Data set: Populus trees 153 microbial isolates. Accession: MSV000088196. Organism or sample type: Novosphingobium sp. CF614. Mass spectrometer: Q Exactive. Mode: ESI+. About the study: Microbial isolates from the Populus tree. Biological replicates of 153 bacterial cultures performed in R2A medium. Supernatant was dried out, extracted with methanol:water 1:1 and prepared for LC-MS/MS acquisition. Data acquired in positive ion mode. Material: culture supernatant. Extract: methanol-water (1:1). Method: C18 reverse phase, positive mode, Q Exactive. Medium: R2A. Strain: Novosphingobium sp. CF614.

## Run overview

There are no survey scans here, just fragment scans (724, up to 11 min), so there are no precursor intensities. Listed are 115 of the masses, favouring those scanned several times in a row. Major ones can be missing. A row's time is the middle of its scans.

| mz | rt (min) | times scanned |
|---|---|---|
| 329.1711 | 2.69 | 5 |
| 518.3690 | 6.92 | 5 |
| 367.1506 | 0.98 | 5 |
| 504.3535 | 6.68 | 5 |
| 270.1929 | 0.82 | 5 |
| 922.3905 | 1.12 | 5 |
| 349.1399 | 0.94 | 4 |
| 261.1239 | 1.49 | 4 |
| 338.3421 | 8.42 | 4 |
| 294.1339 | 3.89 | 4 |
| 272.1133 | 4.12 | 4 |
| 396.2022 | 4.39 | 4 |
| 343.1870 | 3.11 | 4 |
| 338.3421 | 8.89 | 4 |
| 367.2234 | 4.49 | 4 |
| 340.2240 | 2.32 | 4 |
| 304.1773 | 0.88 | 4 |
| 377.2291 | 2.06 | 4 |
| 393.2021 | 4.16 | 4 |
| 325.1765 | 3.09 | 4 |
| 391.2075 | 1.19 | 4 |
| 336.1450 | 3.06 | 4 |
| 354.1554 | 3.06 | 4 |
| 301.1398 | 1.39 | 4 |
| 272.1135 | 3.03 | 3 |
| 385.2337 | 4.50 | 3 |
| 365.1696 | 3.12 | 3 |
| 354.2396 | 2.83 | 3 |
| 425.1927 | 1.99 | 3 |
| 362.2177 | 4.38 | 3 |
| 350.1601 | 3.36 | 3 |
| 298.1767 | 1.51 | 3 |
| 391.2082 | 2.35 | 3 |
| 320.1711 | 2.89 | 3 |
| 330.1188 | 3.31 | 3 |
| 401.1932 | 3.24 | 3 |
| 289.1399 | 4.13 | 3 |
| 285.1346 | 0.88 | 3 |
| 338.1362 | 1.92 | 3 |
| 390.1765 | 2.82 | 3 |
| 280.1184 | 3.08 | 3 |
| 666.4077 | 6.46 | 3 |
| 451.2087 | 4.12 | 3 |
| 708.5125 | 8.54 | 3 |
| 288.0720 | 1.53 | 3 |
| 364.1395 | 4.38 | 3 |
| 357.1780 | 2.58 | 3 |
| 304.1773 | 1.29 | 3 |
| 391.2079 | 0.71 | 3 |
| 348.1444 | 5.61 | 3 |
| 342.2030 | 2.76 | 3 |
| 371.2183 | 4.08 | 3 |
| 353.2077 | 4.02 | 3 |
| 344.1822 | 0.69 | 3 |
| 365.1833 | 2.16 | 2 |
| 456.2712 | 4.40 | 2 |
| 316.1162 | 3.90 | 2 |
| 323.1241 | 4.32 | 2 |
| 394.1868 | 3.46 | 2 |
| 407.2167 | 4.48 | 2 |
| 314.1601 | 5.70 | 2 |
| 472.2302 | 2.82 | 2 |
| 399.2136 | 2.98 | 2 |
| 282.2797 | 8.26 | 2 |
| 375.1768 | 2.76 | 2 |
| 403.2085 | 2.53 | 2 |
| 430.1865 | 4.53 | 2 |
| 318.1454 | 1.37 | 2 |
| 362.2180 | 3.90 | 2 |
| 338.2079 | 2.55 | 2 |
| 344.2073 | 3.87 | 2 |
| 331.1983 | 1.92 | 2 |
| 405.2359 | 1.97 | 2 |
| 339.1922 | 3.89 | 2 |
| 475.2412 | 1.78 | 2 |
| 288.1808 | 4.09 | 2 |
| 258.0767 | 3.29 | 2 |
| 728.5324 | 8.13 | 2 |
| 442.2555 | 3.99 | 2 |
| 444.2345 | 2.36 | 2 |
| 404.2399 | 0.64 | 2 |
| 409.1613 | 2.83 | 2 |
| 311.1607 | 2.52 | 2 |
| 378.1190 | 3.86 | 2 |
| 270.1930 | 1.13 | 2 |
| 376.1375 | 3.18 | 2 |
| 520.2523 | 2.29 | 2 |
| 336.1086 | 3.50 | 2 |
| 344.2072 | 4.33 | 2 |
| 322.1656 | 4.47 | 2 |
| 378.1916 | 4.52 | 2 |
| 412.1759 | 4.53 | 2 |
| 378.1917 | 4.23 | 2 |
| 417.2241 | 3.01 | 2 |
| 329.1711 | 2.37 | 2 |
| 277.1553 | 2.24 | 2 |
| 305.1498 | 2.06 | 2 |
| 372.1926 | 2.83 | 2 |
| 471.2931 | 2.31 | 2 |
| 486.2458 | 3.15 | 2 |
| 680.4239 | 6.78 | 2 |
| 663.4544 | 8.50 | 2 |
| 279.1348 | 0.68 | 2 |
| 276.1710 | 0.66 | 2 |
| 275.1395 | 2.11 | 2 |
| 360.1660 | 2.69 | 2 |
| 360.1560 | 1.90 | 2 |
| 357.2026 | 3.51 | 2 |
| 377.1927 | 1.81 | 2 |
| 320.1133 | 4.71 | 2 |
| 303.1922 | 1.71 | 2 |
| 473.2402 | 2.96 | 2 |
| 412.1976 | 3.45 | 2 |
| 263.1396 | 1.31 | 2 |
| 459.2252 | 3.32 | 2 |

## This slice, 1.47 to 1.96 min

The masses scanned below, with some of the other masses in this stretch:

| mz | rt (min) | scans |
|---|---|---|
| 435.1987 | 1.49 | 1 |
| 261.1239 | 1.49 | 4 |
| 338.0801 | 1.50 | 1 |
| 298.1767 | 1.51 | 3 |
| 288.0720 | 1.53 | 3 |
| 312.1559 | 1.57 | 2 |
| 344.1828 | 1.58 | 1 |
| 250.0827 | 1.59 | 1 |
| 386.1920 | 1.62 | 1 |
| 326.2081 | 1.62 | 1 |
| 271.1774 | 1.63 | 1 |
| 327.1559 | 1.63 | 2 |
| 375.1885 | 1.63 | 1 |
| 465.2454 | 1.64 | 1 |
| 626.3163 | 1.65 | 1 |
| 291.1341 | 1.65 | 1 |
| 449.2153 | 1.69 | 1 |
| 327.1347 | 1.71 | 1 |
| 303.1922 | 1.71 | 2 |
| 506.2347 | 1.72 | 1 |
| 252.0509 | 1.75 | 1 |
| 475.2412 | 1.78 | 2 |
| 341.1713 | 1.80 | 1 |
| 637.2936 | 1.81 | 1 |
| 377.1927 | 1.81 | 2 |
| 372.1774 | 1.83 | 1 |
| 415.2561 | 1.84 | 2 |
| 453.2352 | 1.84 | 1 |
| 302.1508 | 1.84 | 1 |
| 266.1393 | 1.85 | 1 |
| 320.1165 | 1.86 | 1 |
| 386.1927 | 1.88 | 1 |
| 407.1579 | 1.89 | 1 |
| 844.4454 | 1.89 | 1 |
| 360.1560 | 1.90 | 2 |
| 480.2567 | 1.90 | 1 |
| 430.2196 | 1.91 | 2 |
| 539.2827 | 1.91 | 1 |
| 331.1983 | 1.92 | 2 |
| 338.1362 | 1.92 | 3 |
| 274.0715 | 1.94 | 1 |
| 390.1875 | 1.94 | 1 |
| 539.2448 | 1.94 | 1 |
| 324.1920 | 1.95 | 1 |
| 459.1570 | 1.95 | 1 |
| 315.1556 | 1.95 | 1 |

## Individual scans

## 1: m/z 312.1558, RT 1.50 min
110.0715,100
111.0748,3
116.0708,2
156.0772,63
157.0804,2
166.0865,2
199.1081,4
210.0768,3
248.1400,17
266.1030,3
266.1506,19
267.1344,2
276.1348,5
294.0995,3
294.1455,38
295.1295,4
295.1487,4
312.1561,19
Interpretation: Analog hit: 3-hydroxybutyroyl histidine | CC(O)CC(=O)NC(Cc1c[nH]cn1)C(=O)O | [M+H]+ | delta +70.0419 | +C4H6O. Likely C14H21N3O5, observed as [M+H]+. Treat the relationship as a lead only.
Fragment ions:
m/z 312.1561 C14H22N3O5+ precursor
m/z 294.1455 C14H20N3O4+ (loss of H2O)
m/z 276.1348 C14H18N3O3+ (loss of 2 H2O)
m/z 266.1506 C13H20N3O3+ (loss of CH2O2)
m/z 248.1400 C13H18N3O2+ (loss of CH2O2 + H2O)
m/z 156.0772 C6H10N3O2+ (loss of C8H12O3)
m/z 110.0715 C5H8N3+

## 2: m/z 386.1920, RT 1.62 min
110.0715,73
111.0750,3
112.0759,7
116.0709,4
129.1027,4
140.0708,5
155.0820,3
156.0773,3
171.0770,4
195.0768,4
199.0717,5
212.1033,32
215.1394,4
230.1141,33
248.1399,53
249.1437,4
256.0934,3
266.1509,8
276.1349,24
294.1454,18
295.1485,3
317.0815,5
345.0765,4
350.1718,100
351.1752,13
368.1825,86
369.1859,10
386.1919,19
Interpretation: Ion C17H28N3O7+, likely [M+H]+ of C17H27N3O7; structure open.
Fragment ions:
m/z 386.1919 C17H28N3O7+ precursor
m/z 368.1825 C17H26N3O6+ (loss of H2O)
m/z 350.1718 C17H24N3O5+ (loss of 2 H2O)
m/z 294.1454 C14H20N3O4+ (loss of C3H8O3)
m/z 276.1349 C14H18N3O3+
m/z 266.1509 C13H20N3O3+ (loss of C4H8O4)
m/z 248.1399 C13H18N3O2+ (loss of C4H10O5)
m/z 230.1141 C9H16N3O4+ (loss of C8H12O3)
m/z 212.1033 C9H14N3O3+ (loss of C8H14O4)
m/z 199.0717 C8H11N2O4+ (loss of C9H17NO3)
m/z 195.0768 C9H11N2O3+ (loss of C8H17NO4)
m/z 140.0708 C7H10NO2+
m/z 129.1027 C6H13N2O+
m/z 110.0715 C5H8N3+

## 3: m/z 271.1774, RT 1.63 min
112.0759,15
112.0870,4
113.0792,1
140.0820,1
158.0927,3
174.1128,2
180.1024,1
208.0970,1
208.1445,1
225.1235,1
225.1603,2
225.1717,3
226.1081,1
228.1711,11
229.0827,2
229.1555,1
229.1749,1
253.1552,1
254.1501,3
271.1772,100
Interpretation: Best ion formula, uncertain: C12H23N4O3+.
Fragment ions:
m/z 271.1772 C12H23N4O3+ precursor
m/z 254.1501 C12H20N3O3+ (loss of NH3)
m/z 229.1555 C11H21N2O3+ (loss of CH2N2)
m/z 228.1711 C11H22N3O2+ (loss of HNCO)
m/z 225.1717 C11H21N4O+ (loss of CH2O2)
m/z 225.1235 C11H17N2O3+ (loss of CH6N2)
m/z 208.1445 C11H18N3O+ (loss of CH5NO2)
m/z 180.1024 C10H14NO2+ (loss of C2H9N3O)
m/z 174.1128 C8H16NO3+ (loss of C4H7N3)
m/z 158.0927 C6H12N3O2+ (loss of C6H11NO)
m/z 140.0820 C6H10N3O+ (loss of C6H13NO2)
m/z 112.0870 C5H10N3+ (loss of C7H13NO3)
m/z 112.0759 C6H10NO+ (loss of C6H13N3O2)

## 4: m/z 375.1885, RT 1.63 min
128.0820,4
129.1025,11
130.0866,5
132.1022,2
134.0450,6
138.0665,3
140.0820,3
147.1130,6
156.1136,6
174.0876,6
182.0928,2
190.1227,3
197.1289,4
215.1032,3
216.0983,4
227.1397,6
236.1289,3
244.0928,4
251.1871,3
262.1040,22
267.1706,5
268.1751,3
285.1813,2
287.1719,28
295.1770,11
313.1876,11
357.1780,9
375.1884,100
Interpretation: Best ion formula, uncertain: C15H27N4O7+.
Fragment ions:
m/z 375.1884 C15H27N4O7+ precursor
m/z 357.1780 C15H25N4O6+ (loss of H2O)
m/z 313.1876 C14H25N4O4+ (loss of CH2O3)
m/z 295.1770 C14H23N4O3+ (loss of CH4O4)
m/z 287.1719 C12H23N4O4+ (loss of C3H4O3)
m/z 285.1813 C14H25N2O4+ (loss of CH2N2O3)
m/z 267.1706 C14H23N2O3+ (loss of CH4N2O4)
m/z 262.1040 C9H16N3O6+ (loss of C6H11NO)
m/z 251.1871 C13H23N4O+ (loss of C2H4O6)
m/z 244.0928 C9H14N3O5+ (loss of C6H13NO2)
m/z 236.1289 C13H18NO3+ (loss of C2H9N3O4)
m/z 227.1397 C11H19N2O3+ (loss of C4H8N2O4)
m/z 216.0983 C8H14N3O4+ (loss of C7H13NO3)
m/z 215.1032 C9H15N2O4+ (loss of C6H12N2O3)
m/z 197.1289 C10H17N2O2+ (loss of C5H10N2O5)
m/z 190.1227 C12H16NO+ (loss of C3H11N3O6)
m/z 182.0928 C8H12N3O2+ (loss of C7H15NO5)
m/z 174.0876 C6H12N3O3+
m/z 156.1136 C7H14N3O+
m/z 147.1130 C6H15N2O2+
m/z 140.0820 C6H10N3O+
m/z 138.0665 C6H8N3O+
m/z 134.0450 C4H8NO4+
m/z 132.1022 C6H14NO2+
m/z 130.0866 C6H12NO2+
m/z 129.1025 C6H13N2O+
m/z 128.0820 C5H10N3O+

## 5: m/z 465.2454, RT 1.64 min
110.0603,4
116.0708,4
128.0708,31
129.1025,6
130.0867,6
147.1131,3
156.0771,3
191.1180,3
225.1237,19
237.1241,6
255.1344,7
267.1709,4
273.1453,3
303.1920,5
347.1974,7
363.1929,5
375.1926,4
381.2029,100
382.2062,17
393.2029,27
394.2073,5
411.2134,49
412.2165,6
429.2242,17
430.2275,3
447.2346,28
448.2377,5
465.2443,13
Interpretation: Precursor loses H2O to 447.2346, 2 H2O to 429.2242, 3 H2O to 411.2134. Formula candidates: C21H33N6O6+ 0.64; C20H37N2O10+ 0.36. Top candidate: [M+H]+ of C21H32N6O6. If C21H33N6O6+: peaks explained: 447.2346 C21H31N6O5+, 429.2242 C21H29N6O4+, 411.2134 C21H27N6O3+, 267.1709 C14H23N2O3+, 255.1344 C12H19N2O4+, 237.1241 C12H17N2O3+, 225.1237 C11H17N2O3+, 130.0867 C6H12NO2+, 129.1025 C6H13N2O+, 128.0708 C6H10NO2+. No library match.

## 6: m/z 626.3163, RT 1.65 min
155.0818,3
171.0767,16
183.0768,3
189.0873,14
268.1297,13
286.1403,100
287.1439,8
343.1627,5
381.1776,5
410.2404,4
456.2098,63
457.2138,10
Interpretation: Best ion formula, uncertain: C27H44N7O10+.
Fragment ions:
m/z 456.2098 C19H30N5O8+ (loss of C8H14N2O2)
m/z 381.1776 C17H25N4O6+
m/z 189.0873 C7H13N2O4+
m/z 171.0767 C7H11N2O3+

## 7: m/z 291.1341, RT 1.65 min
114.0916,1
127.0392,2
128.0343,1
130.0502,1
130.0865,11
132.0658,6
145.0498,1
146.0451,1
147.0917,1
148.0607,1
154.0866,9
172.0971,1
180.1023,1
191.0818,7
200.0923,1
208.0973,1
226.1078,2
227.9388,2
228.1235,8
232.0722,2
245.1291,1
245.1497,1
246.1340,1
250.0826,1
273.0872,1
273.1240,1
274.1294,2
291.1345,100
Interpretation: Best ion formula, uncertain: C15H19N2O4+.
Fragment ions:
m/z 291.1345 C15H19N2O4+ precursor
m/z 273.1240 C15H17N2O3+ (loss of H2O)
m/z 245.1291 C14H17N2O2+ (loss of CH2O2)
m/z 226.1078 C11H16NO4+ (loss of C4H3N)
m/z 208.0973 C11H14NO3+ (loss of C4H5NO)
m/z 200.0923 C9H14NO4+ (loss of C6H5N)
m/z 191.0818 C10H11N2O2+ (loss of C5H8O2)
m/z 180.1023 C10H14NO2+ (loss of C5H5NO2)
m/z 172.0971 C8H14NO3+ (loss of C7H5NO)
m/z 154.0866 C8H12NO2+ (loss of C7H7NO2)
m/z 148.0607 C5H10NO4+ (loss of C10H9N)
m/z 147.0917 C9H11N2+ (loss of C6H8O4)
m/z 146.0451 C5H8NO4+ (loss of C10H11N)
m/z 145.0498 C6H9O4+ (loss of C9H10N2)
m/z 132.0658 C5H10NO3+ (loss of C10H9NO)
m/z 130.0865 C6H12NO2+ (loss of C9H7NO2)
m/z 130.0502 C5H8NO3+ (loss of C10H11NO)
m/z 128.0343 C5H6NO3+ (loss of C10H13NO)
m/z 127.0392 C6H7O3+ (loss of C9H12N2O)
m/z 114.0916 C6H12NO+ (loss of C9H7NO3)

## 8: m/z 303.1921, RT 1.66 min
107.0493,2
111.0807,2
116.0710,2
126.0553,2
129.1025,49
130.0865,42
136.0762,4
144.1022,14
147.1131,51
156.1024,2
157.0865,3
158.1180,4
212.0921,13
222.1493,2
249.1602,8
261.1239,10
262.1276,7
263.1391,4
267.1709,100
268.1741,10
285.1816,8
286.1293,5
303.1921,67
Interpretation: Ion C14H27N2O5+, likely [M+H]+ of C14H26N2O5; structure open. Likely class: Carboxylic acids and derivatives.
Fragment ions:
m/z 303.1921 C14H27N2O5+ precursor
m/z 285.1816 C14H25N2O4+ (loss of H2O)
m/z 267.1709 C14H23N2O3+ (loss of 2 H2O)
m/z 249.1602 C14H21N2O2+ (loss of 3 H2O)
m/z 158.1180 C8H16NO2+ (loss of C6H11NO3)
m/z 147.1131 C6H15N2O2+ (loss of C8H12O3)
m/z 144.1022 C7H14NO2+ (loss of C7H13NO3)
m/z 136.0762 C8H10NO+
m/z 130.0865 C6H12NO2+ (loss of C8H15NO3)
m/z 129.1025 C6H13N2O+ (loss of C8H14O4)

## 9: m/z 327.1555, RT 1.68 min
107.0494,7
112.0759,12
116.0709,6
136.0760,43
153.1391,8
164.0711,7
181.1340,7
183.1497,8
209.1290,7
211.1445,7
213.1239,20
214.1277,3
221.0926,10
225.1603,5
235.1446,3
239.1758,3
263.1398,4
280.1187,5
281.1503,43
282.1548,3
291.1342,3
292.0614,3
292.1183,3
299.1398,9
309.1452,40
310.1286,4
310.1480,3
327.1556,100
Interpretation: Ion C15H23N2O6+, likely [M+H]+ of C15H22N2O6; structure open.
Fragment ions:
m/z 327.1556 C15H23N2O6+ precursor
m/z 310.1286 C15H20NO6+ (loss of NH3)
m/z 309.1452 C15H21N2O5+ (loss of H2O)
m/z 292.1183 C15H18NO5+ (loss of H2O + NH3)
m/z 291.1342 C15H19N2O4+ (loss of 2 H2O)
m/z 281.1503 C14H21N2O4+ (loss of CH2O2)
m/z 280.1187 C14H18NO5+ (loss of CH5NO)
m/z 263.1398 C14H19N2O3+ (loss of CH2O2 + H2O)
m/z 239.1758 C13H23N2O2+ (loss of C2O4)
m/z 235.1446 C13H19N2O2+ (loss of C2H4O4)
m/z 225.1603 C12H21N2O2+ (loss of C3H2O4)
m/z 221.0926 C11H13N2O3+ (loss of C4H10O3)
m/z 213.1239 C10H17N2O3+ (loss of C5H6O3)
m/z 211.1445 C11H19N2O2+ (loss of C4H4O4)
m/z 209.1290 C11H17N2O2+ (loss of C4H6O4)
m/z 183.1497 C10H19N2O+ (loss of C5H4O5)
m/z 181.1340 C10H17N2O+ (loss of C5H6O5)
m/z 164.0711 C9H10NO2+ (loss of C6H13NO4)
m/z 153.1391 C9H17N2+ (loss of C6H6O6)
m/z 136.0760 C8H10NO+ (loss of C7H13NO5)
m/z 116.0709 C5H10NO2+
m/z 112.0759 C6H10NO+
m/z 107.0494 C7H7O+

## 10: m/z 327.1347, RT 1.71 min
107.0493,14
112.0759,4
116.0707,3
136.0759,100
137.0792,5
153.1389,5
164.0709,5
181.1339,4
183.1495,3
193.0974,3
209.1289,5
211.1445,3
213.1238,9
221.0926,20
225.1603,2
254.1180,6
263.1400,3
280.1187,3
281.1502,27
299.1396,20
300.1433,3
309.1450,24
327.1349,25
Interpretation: Tentatively O=C1NC(Cc2ccc(O)cc2)C(=O)NC1Cc1ccc(O)cc1 or a related isomer (C18H18N2O4, [M+H]+).
Fragment ions:
m/z 327.1349 C18H19N2O4+ precursor
m/z 299.1396 C17H19N2O3+ (loss of CO)
m/z 254.1180 C16H16NO2+ (loss of C2H3NO2)
m/z 221.0926 C11H13N2O3+ (loss of C7H6O)
m/z 164.0709 C9H10NO2+ (loss of C9H9NO2)
m/z 136.0759 C8H10NO+ (loss of C10H9NO3)
m/z 107.0493 C7H7O+

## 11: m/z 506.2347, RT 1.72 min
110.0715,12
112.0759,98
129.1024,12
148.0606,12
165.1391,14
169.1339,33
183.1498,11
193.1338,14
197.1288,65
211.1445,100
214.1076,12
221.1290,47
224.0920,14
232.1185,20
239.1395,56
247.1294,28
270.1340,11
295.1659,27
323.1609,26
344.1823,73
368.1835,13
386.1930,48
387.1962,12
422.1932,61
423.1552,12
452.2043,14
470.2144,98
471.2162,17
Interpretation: Ion C21H36N3O11+, likely [M+H]+ of C21H35N3O11; structure open.
Fragment ions:
m/z 470.2144 C21H32N3O9+ (loss of 2 H2O)
m/z 452.2043 C21H30N3O8+ (loss of 3 H2O)
m/z 422.1932 C20H28N3O7+
m/z 386.1930 C17H28N3O7+ (loss of C4H8O4)
m/z 368.1835 C19H28O7+•
m/z 344.1823 C15H26N3O6+ (loss of C6H10O5)
m/z 323.1609 C16H23N2O5+ (loss of C5H13NO6)
m/z 295.1659 C15H23N2O4+
m/z 270.1340 C13H20NO5+
m/z 247.1294 C10H19N2O5+
m/z 239.1395 C12H19N2O3+
m/z 232.1185 C10H18NO5+
m/z 224.0920 C11H14NO4+
m/z 221.1290 C12H17N2O2+
m/z 214.1076 C10H16NO4+
m/z 211.1445 C11H19N2O2+
m/z 197.1288 C10H17N2O2+
m/z 193.1338 C11H17N2O+
m/z 183.1498 C10H19N2O+
m/z 169.1339 C9H17N2O+
m/z 165.1391 C10H17N2+
m/z 148.0606 C5H10NO4+
m/z 129.1024 C6H13N2O+
m/z 112.0759 C6H10NO+
m/z 110.0715 C5H8N3+

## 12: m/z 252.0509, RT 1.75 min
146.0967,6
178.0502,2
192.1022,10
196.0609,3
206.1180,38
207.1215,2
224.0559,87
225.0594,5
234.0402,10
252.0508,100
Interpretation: Best ion formula, uncertain: C11H10NO6+.
Fragment ions:
m/z 252.0508 C11H10NO6+ precursor
m/z 234.0402 C11H8NO5+ (loss of H2O)
m/z 224.0559 C10H10NO5+ (loss of CO)

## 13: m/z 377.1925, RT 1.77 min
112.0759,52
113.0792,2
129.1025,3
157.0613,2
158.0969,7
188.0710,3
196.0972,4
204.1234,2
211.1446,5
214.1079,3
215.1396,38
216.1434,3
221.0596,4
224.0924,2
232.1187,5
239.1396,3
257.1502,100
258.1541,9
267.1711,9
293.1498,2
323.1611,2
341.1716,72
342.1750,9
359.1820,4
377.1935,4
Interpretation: Ion C16H29N2O8+, likely [M+H]+ of C16H28N2O8; structure open.
Fragment ions:
m/z 377.1935 C16H29N2O8+ precursor
m/z 359.1820 C16H27N2O7+ (loss of H2O)
m/z 341.1716 C16H25N2O6+ (loss of 2 H2O)
m/z 267.1711 C14H23N2O3+ (loss of C2H6O5)
m/z 257.1502 C12H21N2O4+ (loss of C4H8O4)
m/z 232.1187 C10H18NO5+ (loss of C6H11NO3)
m/z 215.1396 C10H19N2O3+ (loss of C6H10O5)
m/z 211.1446 C11H19N2O2+ (loss of C5H10O6)
m/z 196.0972 C10H14NO3+ (loss of C6H15NO5)
m/z 158.0969 C11H12N+
m/z 112.0759 C6H10NO+

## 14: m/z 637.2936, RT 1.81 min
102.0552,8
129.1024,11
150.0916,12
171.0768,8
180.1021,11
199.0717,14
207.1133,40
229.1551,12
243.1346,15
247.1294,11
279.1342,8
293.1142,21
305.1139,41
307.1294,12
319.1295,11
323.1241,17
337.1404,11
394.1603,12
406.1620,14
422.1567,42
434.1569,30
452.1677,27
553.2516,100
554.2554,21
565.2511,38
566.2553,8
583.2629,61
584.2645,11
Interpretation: Precursor loses 3 H2O to 583.2629. Low-mass fragments fit 171.0768 C7H11N2O3+, 150.0916 C9H12NO+, 129.1024 C6H13N2O+, 102.0552 C4H8NO2+. No formula scored well. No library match.

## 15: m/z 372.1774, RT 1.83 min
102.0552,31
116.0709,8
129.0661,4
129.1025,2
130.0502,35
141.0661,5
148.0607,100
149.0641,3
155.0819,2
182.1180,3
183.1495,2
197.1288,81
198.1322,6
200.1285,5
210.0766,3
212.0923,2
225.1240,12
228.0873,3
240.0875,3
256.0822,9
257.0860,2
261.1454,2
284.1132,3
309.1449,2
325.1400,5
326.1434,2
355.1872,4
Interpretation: Ion C16H26N3O7+, likely [M+H]+ of C16H25N3O7; structure open. Likely class: Polypeptides.
Fragment ions:
m/z 325.1400 C15H21N2O6+ (loss of CH5NO)
m/z 256.0822 C11H14NO6+ (loss of C5H12N2O)
m/z 225.1240 C11H17N2O3+ (loss of C5H9NO4)
m/z 200.1285 C10H18NO3+ (loss of C6H8N2O4)
m/z 197.1288 C10H17N2O2+ (loss of C6H9NO5)
m/z 148.0607 C5H10NO4+
m/z 141.0661 C6H9N2O2+
m/z 130.0502 C5H8NO3+
m/z 129.0661 C5H9N2O2+
m/z 116.0709 C5H10NO2+
m/z 102.0552 C4H8NO2+
Possible structures for C16H25N3O7 [M+H]+ (probability):
0.11 CC(C)CC(NC(=O)C1CCC(=O)N1)C(=O)NC(CCC(=O)O)C(=O)O (in silico)
0.03 CCC(C)C(NC(=O)C1CCC(=O)N1)C(=O)NC(CCC(=O)O)C(=O)O (in silico)
0.86 none of these

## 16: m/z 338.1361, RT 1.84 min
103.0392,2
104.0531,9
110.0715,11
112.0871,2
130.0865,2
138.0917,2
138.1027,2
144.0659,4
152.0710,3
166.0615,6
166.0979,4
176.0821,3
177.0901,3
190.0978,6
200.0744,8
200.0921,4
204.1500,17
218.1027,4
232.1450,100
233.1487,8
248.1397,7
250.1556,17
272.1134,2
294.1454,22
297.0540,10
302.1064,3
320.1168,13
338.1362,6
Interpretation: Precursor loses CO2 to 294.1454. Low-mass fragments fit 110.0715 C5H8N3+. Formula candidates: C15H20N3O6+ 0.18. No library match.

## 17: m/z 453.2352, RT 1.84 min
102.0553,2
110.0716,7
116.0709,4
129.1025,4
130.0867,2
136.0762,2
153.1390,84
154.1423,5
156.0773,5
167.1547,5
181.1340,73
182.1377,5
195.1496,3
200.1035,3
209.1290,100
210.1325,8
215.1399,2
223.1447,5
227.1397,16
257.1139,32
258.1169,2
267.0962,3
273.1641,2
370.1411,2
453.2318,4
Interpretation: Ion C21H33N4O7+, likely [M+H]+ of C21H32N4O7; structure open.
Fragment ions:
m/z 453.2318 C21H33N4O7+ precursor
m/z 257.1139 C11H17N2O5+ (loss of C10H16N2O2)
m/z 227.1397 C11H19N2O3+
m/z 223.1447 C12H19N2O2+
m/z 209.1290 C11H17N2O2+
m/z 181.1340 C10H17N2O+
m/z 167.1547 C10H19N2+
m/z 156.0773 C6H10N3O2+
m/z 153.1390 C9H17N2+
m/z 129.1025 C6H13N2O+
m/z 116.0709 C5H10NO2+
m/z 110.0716 C5H8N3+

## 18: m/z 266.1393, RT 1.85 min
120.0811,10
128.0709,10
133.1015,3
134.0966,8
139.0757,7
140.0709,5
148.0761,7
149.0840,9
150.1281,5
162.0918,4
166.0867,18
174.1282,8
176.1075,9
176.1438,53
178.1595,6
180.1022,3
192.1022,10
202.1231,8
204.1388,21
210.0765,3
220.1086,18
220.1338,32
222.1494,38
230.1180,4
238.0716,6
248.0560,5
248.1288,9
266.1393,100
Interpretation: Composition C14H20NO4+; not identified further.
Fragment ions:
m/z 266.1393 C14H20NO4+ precursor
m/z 248.1288 C14H18NO3+ (loss of H2O)
m/z 230.1180 C14H16NO2+ (loss of 2 H2O)
m/z 222.1494 C13H20NO2+ (loss of CO2)
m/z 220.1338 C13H18NO2+ (loss of CH2O2)
m/z 220.1086 C13H16O3+•
m/z 210.0765 C10H12NO4+ (loss of C4H8)
m/z 204.1388 C13H18NO+ (loss of CH2O3)
m/z 202.1231 C13H16NO+ (loss of CH2O2 + H2O)
m/z 192.1022 C11H14NO2+ (loss of C3H6O2)
m/z 180.1022 C10H14NO2+ (loss of C4H6O2)
m/z 178.1595 C12H20N+ (loss of C2O4)
m/z 176.1438 C12H18N+ (loss of C2H2O4)
m/z 176.1075 C11H14NO+ (loss of C3H6O3)
m/z 174.1282 C12H16N+ (loss of C2H4O4)
m/z 166.0867 C9H12NO2+ (loss of C5H8O2)
m/z 162.0918 C10H12NO+ (loss of C4H8O3)
m/z 150.1281 C10H16N+ (loss of C4H4O4)
m/z 149.0840 C9H11NO+•
m/z 148.0761 C9H10NO+ (loss of C5H10O3)
m/z 140.0709 C7H10NO2+ (loss of C7H10O2)
m/z 139.0757 C8H11O2+ (loss of C6H9NO2)
m/z 134.0966 C9H12N+ (loss of C5H8O4)
m/z 133.1015 C10H13+ (loss of C4H7NO4)
m/z 128.0709 C6H10NO2+ (loss of C8H10O2)
m/z 120.0811 C8H10N+ (loss of C6H10O4)

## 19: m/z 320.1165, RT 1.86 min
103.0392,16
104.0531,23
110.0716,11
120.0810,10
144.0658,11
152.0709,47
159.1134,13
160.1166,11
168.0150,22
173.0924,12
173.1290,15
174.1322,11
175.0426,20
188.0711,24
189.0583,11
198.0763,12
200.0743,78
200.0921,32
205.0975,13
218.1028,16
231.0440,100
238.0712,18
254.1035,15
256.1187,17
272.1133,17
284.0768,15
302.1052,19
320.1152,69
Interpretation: Best ion formula, uncertain: C13H22NO6S+. This ion alone may not settle the call.
Fragment ions:
m/z 320.1152 C13H22NO6S+ precursor
m/z 302.1052 C13H20NO5S+ (loss of H2O)
m/z 272.1133 C12H18NO6+ (loss of CH4S)
m/z 256.1187 C12H18NO5+ (loss of CH4OS)
m/z 254.1035 C12H16NO5+
m/z 238.0712 C11H12NO5+
m/z 218.1028 C9H16NO5+ (loss of C4H6OS)
m/z 200.0921 C9H14NO4+ (loss of C4H8O2S)
m/z 200.0743 C9H14NO2S+ (loss of C4H8O4)
m/z 198.0763 C9H12NO4+ (loss of C4H10O2S)
m/z 189.0583 C8H13O3S+ (loss of C5H9NO3)
m/z 188.0711 C11H10NO2+
m/z 175.0426 C7H11O3S+ (loss of C6H11NO3)
m/z 174.1322 C9H20NS+ (loss of C4H2O6)
m/z 160.1166 C8H18NS+ (loss of C5H4O6)
m/z 152.0709 C8H10NO2+ (loss of C5H12O4S)
m/z 144.0658 C6H10NO3+ (loss of C7H12O3S)
m/z 120.0810 C8H10N+
m/z 104.0531 C4H10NS+
m/z 103.0392 C4H7O3+

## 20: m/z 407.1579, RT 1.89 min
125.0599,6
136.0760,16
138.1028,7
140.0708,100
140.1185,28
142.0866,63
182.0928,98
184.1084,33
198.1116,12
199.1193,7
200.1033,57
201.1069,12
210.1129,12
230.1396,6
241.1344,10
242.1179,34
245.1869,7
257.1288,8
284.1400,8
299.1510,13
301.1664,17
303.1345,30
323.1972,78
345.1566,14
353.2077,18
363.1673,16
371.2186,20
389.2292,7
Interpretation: Precursor loses CO2 to 363.1673. Low-mass fragments fit 142.0866 C7H12NO2+, 140.1185 C7H14N3+, 140.0708 C7H10NO2+, 138.1028 C7H12N3+, 136.0760 C8H10NO+, 125.0599 C7H9O2+. Possible markers: 136.0760 (tyrosine immonium). No formula scored well. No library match.

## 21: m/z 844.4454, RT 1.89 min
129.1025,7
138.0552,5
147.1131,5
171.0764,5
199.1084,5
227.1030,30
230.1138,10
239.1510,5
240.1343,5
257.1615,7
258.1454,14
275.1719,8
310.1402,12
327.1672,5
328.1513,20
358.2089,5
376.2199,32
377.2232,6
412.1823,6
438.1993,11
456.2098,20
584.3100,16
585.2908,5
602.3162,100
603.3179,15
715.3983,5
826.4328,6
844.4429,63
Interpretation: Best ion formula, uncertain: C36H62N9O14+.
Fragment ions:
m/z 844.4429 C36H62N9O14+ precursor
m/z 826.4328 C36H60N9O13+ (loss of H2O)
m/z 715.3983 C31H55N8O11+ (loss of C5H7NO3)
m/z 584.3100 C18H46N7O14+
m/z 257.1615 C11H21N4O3+
m/z 240.1343 C11H18N3O3+
m/z 239.1510 C11H19N4O2+
m/z 230.1138 C9H16N3O4+
m/z 227.1030 C10H15N2O4+
m/z 199.1084 C9H15N2O3+
m/z 171.0764 C7H11N2O3+
m/z 147.1131 C6H15N2O2+
m/z 138.0552 C7H8NO2+
m/z 129.1025 C6H13N2O+

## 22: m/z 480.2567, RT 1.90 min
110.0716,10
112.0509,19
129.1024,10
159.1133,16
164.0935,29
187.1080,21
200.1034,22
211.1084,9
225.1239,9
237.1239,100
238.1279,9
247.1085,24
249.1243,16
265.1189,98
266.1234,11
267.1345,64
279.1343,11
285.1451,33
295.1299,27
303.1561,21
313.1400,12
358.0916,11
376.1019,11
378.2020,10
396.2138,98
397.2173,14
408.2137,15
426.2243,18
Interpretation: Precursor loses 3 H2O to 426.2243. Low-mass fragments fit 164.0935 C7H10N5+, 159.1133 C7H15N2O2+, 129.1024 C6H13N2O+, 112.0509 C4H6N3O+, 110.0716 C5H8N3+. No formula scored well. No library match.

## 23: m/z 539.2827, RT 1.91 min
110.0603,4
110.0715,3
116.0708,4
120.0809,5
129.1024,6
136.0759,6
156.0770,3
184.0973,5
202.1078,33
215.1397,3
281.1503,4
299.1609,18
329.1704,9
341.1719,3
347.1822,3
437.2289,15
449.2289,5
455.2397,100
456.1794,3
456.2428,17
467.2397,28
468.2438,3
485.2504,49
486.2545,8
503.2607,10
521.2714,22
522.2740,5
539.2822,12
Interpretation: Precursor loses H2O to 521.2714, 2 H2O to 503.2607, 3 H2O to 485.2504. Low-mass fragments fit 136.0759 C8H10NO+, 129.1024 C6H13N2O+. Formula candidates: C24H39N6O8+ 0.42; C23H43N2O12+ 0.26. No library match.

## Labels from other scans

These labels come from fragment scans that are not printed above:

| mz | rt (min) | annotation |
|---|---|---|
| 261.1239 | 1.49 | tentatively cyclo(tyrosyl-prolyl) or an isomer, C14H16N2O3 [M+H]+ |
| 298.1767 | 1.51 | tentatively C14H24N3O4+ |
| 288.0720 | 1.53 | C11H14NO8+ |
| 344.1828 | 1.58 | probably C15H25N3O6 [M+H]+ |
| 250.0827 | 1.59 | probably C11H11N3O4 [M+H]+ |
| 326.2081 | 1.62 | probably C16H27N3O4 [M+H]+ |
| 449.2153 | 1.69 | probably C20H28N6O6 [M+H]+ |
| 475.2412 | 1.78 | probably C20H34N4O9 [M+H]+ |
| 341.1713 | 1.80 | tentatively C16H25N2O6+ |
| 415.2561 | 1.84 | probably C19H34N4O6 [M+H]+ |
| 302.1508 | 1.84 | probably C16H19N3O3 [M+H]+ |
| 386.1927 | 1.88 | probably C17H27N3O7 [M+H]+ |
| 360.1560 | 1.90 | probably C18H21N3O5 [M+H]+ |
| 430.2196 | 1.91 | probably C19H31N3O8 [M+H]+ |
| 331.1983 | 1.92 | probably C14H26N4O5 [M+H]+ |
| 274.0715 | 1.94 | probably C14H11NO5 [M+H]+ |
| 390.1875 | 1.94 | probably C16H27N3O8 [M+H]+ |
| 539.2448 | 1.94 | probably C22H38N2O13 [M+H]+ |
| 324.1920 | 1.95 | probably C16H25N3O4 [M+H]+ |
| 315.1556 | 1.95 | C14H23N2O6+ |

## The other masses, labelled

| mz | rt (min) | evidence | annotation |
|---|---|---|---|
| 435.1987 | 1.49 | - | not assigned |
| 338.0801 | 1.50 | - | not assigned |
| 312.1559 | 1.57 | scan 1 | probably C14H21N3O5 [M+H]+ |
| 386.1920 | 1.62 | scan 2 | probably C17H27N3O7 [M+H]+ |
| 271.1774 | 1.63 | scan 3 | tentatively C12H23N4O3+ |
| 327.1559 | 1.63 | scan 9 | probably C15H22N2O6 [M+H]+ |
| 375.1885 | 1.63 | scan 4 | tentatively C15H27N4O7+ |
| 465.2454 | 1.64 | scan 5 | not assigned |
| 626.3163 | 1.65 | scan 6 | tentatively C27H44N7O10+ |
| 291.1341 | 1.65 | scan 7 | tentatively C15H19N2O4+ |
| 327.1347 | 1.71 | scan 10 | tentatively O=C1NC(Cc2ccc(O)cc2)C(=O)NC1Cc1ccc(O)cc1 or an isomer, C18H18N2O4 [M+H]+ |
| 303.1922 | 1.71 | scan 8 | probably C14H26N2O5 [M+H]+ |
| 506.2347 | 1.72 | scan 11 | probably C21H35N3O11 [M+H]+ |
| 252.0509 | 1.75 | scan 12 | tentatively C11H10NO6+ |
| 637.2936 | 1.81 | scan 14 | not assigned |
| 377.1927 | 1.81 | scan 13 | probably C16H28N2O8 [M+H]+ |
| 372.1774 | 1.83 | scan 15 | probably C16H25N3O7 [M+H]+ |
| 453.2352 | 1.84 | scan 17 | probably C21H32N4O7 [M+H]+ |
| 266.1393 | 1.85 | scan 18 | C14H20NO4+ |
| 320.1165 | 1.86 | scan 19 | tentatively C13H22NO6S+ |
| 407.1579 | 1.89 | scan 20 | not assigned |
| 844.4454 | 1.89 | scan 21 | tentatively C36H62N9O14+ |
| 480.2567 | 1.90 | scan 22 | not assigned |
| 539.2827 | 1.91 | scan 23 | not assigned |
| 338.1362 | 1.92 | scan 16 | not assigned |
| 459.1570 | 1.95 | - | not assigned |